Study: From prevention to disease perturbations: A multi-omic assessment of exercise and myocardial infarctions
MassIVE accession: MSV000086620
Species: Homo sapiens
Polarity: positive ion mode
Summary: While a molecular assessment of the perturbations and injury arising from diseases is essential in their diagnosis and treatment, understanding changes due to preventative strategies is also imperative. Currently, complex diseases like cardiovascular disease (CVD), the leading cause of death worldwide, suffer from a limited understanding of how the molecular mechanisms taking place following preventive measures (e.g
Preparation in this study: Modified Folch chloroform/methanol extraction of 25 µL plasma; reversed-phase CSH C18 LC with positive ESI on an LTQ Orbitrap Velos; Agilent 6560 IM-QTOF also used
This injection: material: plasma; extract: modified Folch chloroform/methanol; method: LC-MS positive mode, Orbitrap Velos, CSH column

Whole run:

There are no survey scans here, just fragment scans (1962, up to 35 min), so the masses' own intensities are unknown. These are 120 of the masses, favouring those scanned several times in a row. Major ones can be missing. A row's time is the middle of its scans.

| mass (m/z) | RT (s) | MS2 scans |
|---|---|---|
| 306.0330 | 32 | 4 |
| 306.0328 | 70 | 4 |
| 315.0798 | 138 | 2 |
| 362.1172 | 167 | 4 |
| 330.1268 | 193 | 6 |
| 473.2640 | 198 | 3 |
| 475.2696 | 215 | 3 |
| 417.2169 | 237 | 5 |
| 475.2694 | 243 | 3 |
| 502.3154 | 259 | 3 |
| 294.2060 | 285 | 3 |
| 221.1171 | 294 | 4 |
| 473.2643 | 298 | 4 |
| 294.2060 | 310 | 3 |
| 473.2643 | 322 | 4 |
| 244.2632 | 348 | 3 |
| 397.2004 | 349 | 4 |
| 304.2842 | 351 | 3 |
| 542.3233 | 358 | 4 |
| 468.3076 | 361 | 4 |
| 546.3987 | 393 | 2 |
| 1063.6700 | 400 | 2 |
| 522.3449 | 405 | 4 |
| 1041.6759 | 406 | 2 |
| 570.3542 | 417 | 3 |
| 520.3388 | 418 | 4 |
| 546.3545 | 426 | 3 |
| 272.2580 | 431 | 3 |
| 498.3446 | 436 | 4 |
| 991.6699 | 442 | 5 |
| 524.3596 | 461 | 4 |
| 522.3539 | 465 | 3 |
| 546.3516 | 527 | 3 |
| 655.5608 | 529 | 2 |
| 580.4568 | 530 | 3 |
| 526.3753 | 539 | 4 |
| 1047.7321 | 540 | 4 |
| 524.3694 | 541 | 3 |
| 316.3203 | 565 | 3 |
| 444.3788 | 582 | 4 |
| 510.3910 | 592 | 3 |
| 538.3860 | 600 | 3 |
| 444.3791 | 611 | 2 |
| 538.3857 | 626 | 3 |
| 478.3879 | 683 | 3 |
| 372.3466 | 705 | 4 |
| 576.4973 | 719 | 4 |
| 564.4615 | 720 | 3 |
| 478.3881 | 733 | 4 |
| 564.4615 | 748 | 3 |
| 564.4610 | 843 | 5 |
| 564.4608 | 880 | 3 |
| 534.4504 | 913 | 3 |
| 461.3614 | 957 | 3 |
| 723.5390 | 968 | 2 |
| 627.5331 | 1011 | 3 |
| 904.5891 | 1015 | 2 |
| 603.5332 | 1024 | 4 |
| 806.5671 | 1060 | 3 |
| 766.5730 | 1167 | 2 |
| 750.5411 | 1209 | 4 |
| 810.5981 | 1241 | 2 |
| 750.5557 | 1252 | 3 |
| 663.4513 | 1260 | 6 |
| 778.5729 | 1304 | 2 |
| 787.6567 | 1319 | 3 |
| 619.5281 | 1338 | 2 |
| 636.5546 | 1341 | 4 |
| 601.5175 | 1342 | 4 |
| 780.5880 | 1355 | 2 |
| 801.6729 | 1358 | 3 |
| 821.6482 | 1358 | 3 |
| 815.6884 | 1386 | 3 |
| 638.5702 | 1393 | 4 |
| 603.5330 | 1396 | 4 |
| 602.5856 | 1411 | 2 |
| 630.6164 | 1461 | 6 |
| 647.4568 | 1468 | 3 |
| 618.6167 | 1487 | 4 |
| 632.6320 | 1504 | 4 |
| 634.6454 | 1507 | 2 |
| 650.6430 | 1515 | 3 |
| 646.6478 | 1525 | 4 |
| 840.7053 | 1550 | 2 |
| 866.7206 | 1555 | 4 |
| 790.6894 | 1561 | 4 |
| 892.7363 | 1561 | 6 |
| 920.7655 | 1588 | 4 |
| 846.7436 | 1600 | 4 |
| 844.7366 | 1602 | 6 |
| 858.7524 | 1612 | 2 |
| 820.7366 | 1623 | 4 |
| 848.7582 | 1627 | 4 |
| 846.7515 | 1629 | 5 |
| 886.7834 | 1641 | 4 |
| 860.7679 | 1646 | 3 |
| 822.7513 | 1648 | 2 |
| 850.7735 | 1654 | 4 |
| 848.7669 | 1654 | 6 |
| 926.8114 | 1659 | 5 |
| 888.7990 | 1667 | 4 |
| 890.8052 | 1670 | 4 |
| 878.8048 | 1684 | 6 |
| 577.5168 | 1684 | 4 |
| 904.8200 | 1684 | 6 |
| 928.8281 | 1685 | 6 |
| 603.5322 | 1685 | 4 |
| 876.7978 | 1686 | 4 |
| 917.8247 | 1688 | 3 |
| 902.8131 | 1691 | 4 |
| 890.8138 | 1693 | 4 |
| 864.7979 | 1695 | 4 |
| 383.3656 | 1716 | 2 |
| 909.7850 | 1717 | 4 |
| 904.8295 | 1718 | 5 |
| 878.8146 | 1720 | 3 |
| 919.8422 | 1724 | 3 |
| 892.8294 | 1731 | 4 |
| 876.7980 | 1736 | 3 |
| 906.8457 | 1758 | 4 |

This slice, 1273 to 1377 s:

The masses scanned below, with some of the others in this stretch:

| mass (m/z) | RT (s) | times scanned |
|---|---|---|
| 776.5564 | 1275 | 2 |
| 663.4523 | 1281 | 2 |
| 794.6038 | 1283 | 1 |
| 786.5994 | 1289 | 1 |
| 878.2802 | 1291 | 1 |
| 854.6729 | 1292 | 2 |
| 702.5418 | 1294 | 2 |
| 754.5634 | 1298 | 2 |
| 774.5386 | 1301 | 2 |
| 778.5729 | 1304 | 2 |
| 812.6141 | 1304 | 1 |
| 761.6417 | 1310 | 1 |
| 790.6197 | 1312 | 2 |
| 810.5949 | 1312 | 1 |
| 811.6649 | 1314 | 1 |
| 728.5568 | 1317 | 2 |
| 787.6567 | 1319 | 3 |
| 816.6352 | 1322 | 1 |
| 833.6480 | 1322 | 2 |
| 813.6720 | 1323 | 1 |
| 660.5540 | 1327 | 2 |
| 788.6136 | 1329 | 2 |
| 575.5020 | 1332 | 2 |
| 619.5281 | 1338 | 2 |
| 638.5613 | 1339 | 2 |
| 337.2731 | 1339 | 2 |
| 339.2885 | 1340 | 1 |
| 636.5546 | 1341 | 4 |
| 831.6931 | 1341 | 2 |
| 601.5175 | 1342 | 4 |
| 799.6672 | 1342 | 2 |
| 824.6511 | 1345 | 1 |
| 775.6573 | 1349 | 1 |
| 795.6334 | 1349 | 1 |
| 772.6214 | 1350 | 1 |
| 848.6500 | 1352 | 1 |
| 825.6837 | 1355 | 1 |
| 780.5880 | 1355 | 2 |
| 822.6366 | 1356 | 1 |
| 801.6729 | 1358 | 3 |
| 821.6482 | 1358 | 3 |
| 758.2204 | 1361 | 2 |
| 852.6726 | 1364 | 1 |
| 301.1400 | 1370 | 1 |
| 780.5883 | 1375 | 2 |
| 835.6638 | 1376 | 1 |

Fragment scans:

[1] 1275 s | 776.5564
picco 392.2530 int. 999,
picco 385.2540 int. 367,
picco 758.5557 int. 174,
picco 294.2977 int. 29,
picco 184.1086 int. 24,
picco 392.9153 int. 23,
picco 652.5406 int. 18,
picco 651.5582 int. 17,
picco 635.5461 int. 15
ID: Best ion formula, uncertain: C45H79NO7P+. This scan alone may not settle the call.

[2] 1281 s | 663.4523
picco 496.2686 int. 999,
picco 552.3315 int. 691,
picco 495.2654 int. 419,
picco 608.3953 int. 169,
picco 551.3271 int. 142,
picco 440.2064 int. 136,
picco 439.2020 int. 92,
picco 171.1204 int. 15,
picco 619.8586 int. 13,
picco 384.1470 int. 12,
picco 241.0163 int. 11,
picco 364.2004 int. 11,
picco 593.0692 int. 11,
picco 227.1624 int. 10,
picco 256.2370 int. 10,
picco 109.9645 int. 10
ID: Likely Tris(2,4-di-tert-butylphenyl)phosphate, CC(C)(C)c1ccc(OP(=O)(Oc2ccc(C(C)(C)C)cc2C(C)(C)C)Oc2ccc(C(C)(C)C)cc2C(C)(C)C)c(C(C)(C)C)c1 (C42H63O4P, [M+H]+).

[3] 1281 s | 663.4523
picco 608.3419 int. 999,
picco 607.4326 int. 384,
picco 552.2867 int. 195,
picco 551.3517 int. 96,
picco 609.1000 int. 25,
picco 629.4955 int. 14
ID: Ion formula C42H64O4P+; adduct and structure open. This scan alone may not settle the call. Much of the strong signal is not assigned to this ion.

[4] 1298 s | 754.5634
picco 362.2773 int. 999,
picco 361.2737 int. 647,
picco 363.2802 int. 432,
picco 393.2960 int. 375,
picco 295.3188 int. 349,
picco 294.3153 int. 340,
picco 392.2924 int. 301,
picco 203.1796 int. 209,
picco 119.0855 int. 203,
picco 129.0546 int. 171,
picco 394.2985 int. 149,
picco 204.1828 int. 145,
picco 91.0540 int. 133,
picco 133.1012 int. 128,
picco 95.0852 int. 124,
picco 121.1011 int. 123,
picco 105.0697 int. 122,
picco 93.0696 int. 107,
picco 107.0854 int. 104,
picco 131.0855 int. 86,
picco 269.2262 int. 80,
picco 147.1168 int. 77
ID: Fragments with one fitting formula: 147.1168 C11H15+, 133.1012 C10H13+, 131.0855 C10H11+, 129.0546 C6H9O3+, 121.1011 C9H13+, 119.0855 C9H11+, 107.0854 C8H11+, 105.0697 C8H9+, 95.0852 C7H11+, 93.0696 C7H9+, 91.0540 C7H7+. No confident formula. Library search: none.

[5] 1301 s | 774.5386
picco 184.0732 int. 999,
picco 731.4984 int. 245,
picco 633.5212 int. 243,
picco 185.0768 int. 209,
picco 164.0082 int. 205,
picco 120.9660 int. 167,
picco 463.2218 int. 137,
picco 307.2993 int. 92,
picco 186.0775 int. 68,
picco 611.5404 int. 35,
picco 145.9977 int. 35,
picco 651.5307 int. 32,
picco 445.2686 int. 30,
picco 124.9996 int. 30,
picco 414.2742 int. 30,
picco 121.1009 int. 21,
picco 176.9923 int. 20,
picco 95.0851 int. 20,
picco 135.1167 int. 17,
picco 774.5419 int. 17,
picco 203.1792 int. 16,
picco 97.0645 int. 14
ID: Best ion formula, uncertain: C43H78NNaO7P+. Estimated probability 0.76. Class: Glycerophospholipids. This scan alone may not settle the call.
Peak formulas, by exact mass: 164.0082 C2H8NNaO4P+; 307.2993 C21H39O+; 463.2218 C23H37NaO6P+; 731.4984 C41H73NaO7P+ loss of C2H5N; 774.5419 precursor

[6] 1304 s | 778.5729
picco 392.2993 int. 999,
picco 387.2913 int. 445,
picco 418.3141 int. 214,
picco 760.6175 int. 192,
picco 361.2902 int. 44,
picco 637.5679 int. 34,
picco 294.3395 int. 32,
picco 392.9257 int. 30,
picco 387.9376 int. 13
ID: Ion formula C45H81NO7P+; adduct and structure open.

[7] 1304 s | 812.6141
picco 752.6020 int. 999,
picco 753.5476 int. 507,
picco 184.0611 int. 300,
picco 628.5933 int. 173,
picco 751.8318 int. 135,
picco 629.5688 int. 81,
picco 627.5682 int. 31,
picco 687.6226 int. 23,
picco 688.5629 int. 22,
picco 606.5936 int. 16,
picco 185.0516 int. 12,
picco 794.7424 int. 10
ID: Best ion formula, uncertain: C46H87NO8P+. This scan alone may not settle the call.

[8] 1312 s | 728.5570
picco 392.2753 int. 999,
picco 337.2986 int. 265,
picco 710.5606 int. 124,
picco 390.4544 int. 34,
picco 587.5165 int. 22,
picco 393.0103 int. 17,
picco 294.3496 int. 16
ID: Best ion formula, uncertain: C41H79NO7P+.

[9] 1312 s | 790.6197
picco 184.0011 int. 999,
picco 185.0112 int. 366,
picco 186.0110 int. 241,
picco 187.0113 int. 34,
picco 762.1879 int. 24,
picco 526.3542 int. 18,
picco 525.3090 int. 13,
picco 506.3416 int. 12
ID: Tentatively the lipid PC 36:1 (C44H86NO8P, [M+H]+). The selected precursor is its M+2 isotope peak. Estimated probability 0.54.

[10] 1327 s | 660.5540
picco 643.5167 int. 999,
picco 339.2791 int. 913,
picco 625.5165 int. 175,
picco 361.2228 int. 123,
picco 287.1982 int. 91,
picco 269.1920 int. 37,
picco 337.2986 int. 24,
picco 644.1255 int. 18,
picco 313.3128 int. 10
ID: Ion formula C41H74NO5+; adduct and structure open. This scan alone may not settle the call.

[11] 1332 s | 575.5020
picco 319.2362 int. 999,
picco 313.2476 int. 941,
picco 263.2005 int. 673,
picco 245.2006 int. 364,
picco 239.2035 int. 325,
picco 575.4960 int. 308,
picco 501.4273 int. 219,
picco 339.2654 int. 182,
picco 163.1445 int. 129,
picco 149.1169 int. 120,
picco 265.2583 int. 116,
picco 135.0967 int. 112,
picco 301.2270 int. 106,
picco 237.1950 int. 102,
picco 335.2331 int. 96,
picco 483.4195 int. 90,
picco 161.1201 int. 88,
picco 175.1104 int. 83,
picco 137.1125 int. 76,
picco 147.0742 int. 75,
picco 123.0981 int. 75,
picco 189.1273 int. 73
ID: Best ion formula, uncertain: C37H67O4+. This scan alone may not settle the call. Much of the strong signal is not assigned to this ion.

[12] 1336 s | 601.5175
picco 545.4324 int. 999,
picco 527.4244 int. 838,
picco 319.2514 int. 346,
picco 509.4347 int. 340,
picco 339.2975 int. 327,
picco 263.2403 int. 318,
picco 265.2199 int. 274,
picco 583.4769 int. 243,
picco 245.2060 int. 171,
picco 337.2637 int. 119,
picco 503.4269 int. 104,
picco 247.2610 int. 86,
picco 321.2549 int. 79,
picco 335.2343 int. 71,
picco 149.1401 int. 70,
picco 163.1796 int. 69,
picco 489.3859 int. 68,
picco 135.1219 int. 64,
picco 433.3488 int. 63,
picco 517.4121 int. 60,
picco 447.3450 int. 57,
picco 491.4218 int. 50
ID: Best ion formula, uncertain: C39H69O4+. Much of the strong signal is not assigned to this ion.

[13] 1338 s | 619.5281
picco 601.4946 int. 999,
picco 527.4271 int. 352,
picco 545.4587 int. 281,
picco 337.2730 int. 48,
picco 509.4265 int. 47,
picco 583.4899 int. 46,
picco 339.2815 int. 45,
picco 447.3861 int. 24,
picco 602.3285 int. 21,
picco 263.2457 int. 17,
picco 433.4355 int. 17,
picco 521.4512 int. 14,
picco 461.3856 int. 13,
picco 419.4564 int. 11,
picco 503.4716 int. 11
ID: Best ion formula, uncertain: C39H71O5+. Another ion of the same compound would help confirm this. Much of the strong signal is not assigned to this ion.

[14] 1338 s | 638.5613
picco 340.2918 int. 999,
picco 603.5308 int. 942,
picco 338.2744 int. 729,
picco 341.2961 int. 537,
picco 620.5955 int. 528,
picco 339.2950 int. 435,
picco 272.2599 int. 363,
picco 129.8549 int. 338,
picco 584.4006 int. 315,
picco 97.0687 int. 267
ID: Best ion formula, uncertain: C39H74NO5+. The selected precursor is its M+2 isotope peak.

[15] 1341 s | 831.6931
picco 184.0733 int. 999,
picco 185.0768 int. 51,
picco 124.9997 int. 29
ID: Likely formula C47H95N2O7P ([M+H]+, ion C47H96N2O7P+). Estimated probability 0.85.
Peak formulas, by exact mass: 184.0733 C5H15NO4P+

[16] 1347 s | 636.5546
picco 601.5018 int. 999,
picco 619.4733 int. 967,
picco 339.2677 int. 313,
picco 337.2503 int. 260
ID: Ion formula C39H74NO5+; adduct and structure open. This scan alone may not settle the call.

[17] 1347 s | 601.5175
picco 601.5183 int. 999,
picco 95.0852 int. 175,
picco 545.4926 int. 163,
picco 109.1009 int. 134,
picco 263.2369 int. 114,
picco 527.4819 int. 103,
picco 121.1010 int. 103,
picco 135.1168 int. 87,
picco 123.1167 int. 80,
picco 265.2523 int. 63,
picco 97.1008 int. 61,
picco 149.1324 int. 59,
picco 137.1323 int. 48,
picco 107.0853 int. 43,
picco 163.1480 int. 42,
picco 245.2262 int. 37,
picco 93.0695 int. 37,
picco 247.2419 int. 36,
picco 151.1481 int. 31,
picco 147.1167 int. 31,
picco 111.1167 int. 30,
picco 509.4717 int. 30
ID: Best ion formula, uncertain: C39H69O4+. Estimated probability 0.85.
Peak formulas, by exact mass: 93.0695 C7H9+; 95.0852 C7H11+; 97.1008 C7H13+; 107.0853 C8H11+; 109.1009 C8H13+; 111.1167 C8H15+; 121.1010 C9H13+; 123.1167 C9H15+; 135.1168 C10H15+; 137.1323 C10H17+; 147.1167 C11H15+; 149.1324 C11H17+; 151.1481 C11H19+; 163.1480 C12H19+; 245.2262 C18H29+; 247.2419 C18H31+; 263.2369 C18H31O+; 265.2523 C18H33O+; 509.4717 C36H61O+ loss of C3H8O3; 527.4819 C36H63O2+ loss of C3H6O2; 545.4926 C36H65O3+ loss of C3H4O; 601.5183 precursor

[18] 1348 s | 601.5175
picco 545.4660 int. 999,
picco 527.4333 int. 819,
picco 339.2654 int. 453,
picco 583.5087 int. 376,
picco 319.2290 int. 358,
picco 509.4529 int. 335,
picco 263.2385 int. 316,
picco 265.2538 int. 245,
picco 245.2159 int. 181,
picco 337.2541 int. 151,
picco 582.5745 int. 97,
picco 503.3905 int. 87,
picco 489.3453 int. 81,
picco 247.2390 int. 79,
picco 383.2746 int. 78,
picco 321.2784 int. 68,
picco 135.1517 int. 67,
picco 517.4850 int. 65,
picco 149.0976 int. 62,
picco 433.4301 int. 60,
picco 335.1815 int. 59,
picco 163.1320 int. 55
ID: Best ion formula, uncertain: C39H69O4+. This scan alone may not settle the call. Much of the strong signal is not assigned to this ion.

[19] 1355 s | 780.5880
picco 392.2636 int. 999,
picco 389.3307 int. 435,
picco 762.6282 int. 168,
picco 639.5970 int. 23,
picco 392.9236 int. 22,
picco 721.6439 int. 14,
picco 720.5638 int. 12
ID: Best ion formula, uncertain: C45H83NO7P+. This scan alone may not settle the call.

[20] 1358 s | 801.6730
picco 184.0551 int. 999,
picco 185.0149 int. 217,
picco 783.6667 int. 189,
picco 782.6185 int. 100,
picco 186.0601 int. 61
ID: Best ion formula, uncertain: C46H92N2O6P+. The selected precursor is its M+2 isotope peak.

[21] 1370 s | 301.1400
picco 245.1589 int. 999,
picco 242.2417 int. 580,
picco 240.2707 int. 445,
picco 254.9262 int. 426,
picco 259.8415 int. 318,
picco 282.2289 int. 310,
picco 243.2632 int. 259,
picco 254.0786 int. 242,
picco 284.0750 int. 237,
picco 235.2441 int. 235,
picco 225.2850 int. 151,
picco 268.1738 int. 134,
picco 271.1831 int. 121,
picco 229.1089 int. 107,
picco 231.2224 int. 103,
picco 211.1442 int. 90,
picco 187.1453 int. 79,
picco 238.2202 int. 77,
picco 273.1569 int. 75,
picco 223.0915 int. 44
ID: Best ion formula, uncertain: C16H22NaO4+. This scan alone may not settle the call.

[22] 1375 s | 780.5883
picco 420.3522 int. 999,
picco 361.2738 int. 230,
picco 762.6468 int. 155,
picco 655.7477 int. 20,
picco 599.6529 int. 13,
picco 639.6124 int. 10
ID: Ion formula C45H83NO7P+; adduct and structure open. Estimated probability 0.96. Class: Glycerophospholipids. This scan alone may not settle the call.
Peak formulas, by exact mass: 361.2738 C23H37O3+

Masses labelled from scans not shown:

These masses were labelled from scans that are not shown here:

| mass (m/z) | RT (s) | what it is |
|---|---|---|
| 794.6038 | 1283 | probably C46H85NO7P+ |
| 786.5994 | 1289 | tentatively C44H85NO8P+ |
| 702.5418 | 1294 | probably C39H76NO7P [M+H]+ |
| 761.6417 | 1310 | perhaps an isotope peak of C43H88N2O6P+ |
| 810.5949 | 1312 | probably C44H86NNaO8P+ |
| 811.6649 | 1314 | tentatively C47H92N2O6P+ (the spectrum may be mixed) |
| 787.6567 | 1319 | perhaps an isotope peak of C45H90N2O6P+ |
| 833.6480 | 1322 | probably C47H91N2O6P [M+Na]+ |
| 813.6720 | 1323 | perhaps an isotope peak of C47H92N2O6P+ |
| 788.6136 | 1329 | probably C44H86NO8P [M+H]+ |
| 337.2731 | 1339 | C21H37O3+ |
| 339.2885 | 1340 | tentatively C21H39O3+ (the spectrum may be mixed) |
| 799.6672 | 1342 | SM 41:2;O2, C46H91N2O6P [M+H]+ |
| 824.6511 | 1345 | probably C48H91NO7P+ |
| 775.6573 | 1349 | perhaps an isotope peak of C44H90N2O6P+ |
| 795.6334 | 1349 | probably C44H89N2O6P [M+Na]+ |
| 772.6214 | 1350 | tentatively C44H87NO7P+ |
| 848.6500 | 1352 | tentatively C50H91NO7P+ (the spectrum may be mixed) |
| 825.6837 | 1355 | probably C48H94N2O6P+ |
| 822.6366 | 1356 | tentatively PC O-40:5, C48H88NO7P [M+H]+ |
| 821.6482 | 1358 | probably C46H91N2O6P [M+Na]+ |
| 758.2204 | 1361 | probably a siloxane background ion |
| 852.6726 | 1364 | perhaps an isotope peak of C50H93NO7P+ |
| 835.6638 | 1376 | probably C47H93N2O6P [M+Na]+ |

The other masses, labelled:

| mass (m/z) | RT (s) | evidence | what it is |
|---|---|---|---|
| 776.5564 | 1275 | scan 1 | tentatively C45H79NO7P+ |
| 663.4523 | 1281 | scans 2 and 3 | likely Tris(2,4-di-tert-butylphenyl)phosphate, C42H63O4P [M+H]+, usually a lab contaminant |
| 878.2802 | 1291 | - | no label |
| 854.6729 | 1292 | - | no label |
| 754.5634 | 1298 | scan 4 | no label |
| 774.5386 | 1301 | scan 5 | tentatively C43H78NNaO7P+ |
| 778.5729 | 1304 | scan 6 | probably C45H81NO7P+ |
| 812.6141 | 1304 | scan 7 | tentatively C46H87NO8P+ |
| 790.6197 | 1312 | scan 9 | perhaps an isotope peak of C44H87NO8P+ |
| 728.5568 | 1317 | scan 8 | tentatively C41H79NO7P+ |
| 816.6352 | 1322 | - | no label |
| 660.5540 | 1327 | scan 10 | probably C41H74NO5+ |
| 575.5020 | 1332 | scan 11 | tentatively C37H67O4+ (the spectrum may be mixed) |
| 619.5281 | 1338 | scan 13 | tentatively C39H71O5+ (the spectrum may be mixed) |
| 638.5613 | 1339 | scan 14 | perhaps an isotope peak of C39H74NO5+ |
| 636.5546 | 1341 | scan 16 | probably C39H74NO5+ |
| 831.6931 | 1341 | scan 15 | probably C47H95N2O7P [M+H]+ |
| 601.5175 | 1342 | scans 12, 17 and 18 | tentatively C39H69O4+ (the spectrum may be mixed) |
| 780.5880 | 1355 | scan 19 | tentatively C45H83NO7P+ |
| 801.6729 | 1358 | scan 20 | perhaps an isotope peak of C46H92N2O6P+ |
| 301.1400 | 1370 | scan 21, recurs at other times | tentatively C16H22NaO4+ (perhaps background, or a peak's tail) |
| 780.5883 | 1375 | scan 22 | probably C45H83NO7P+ |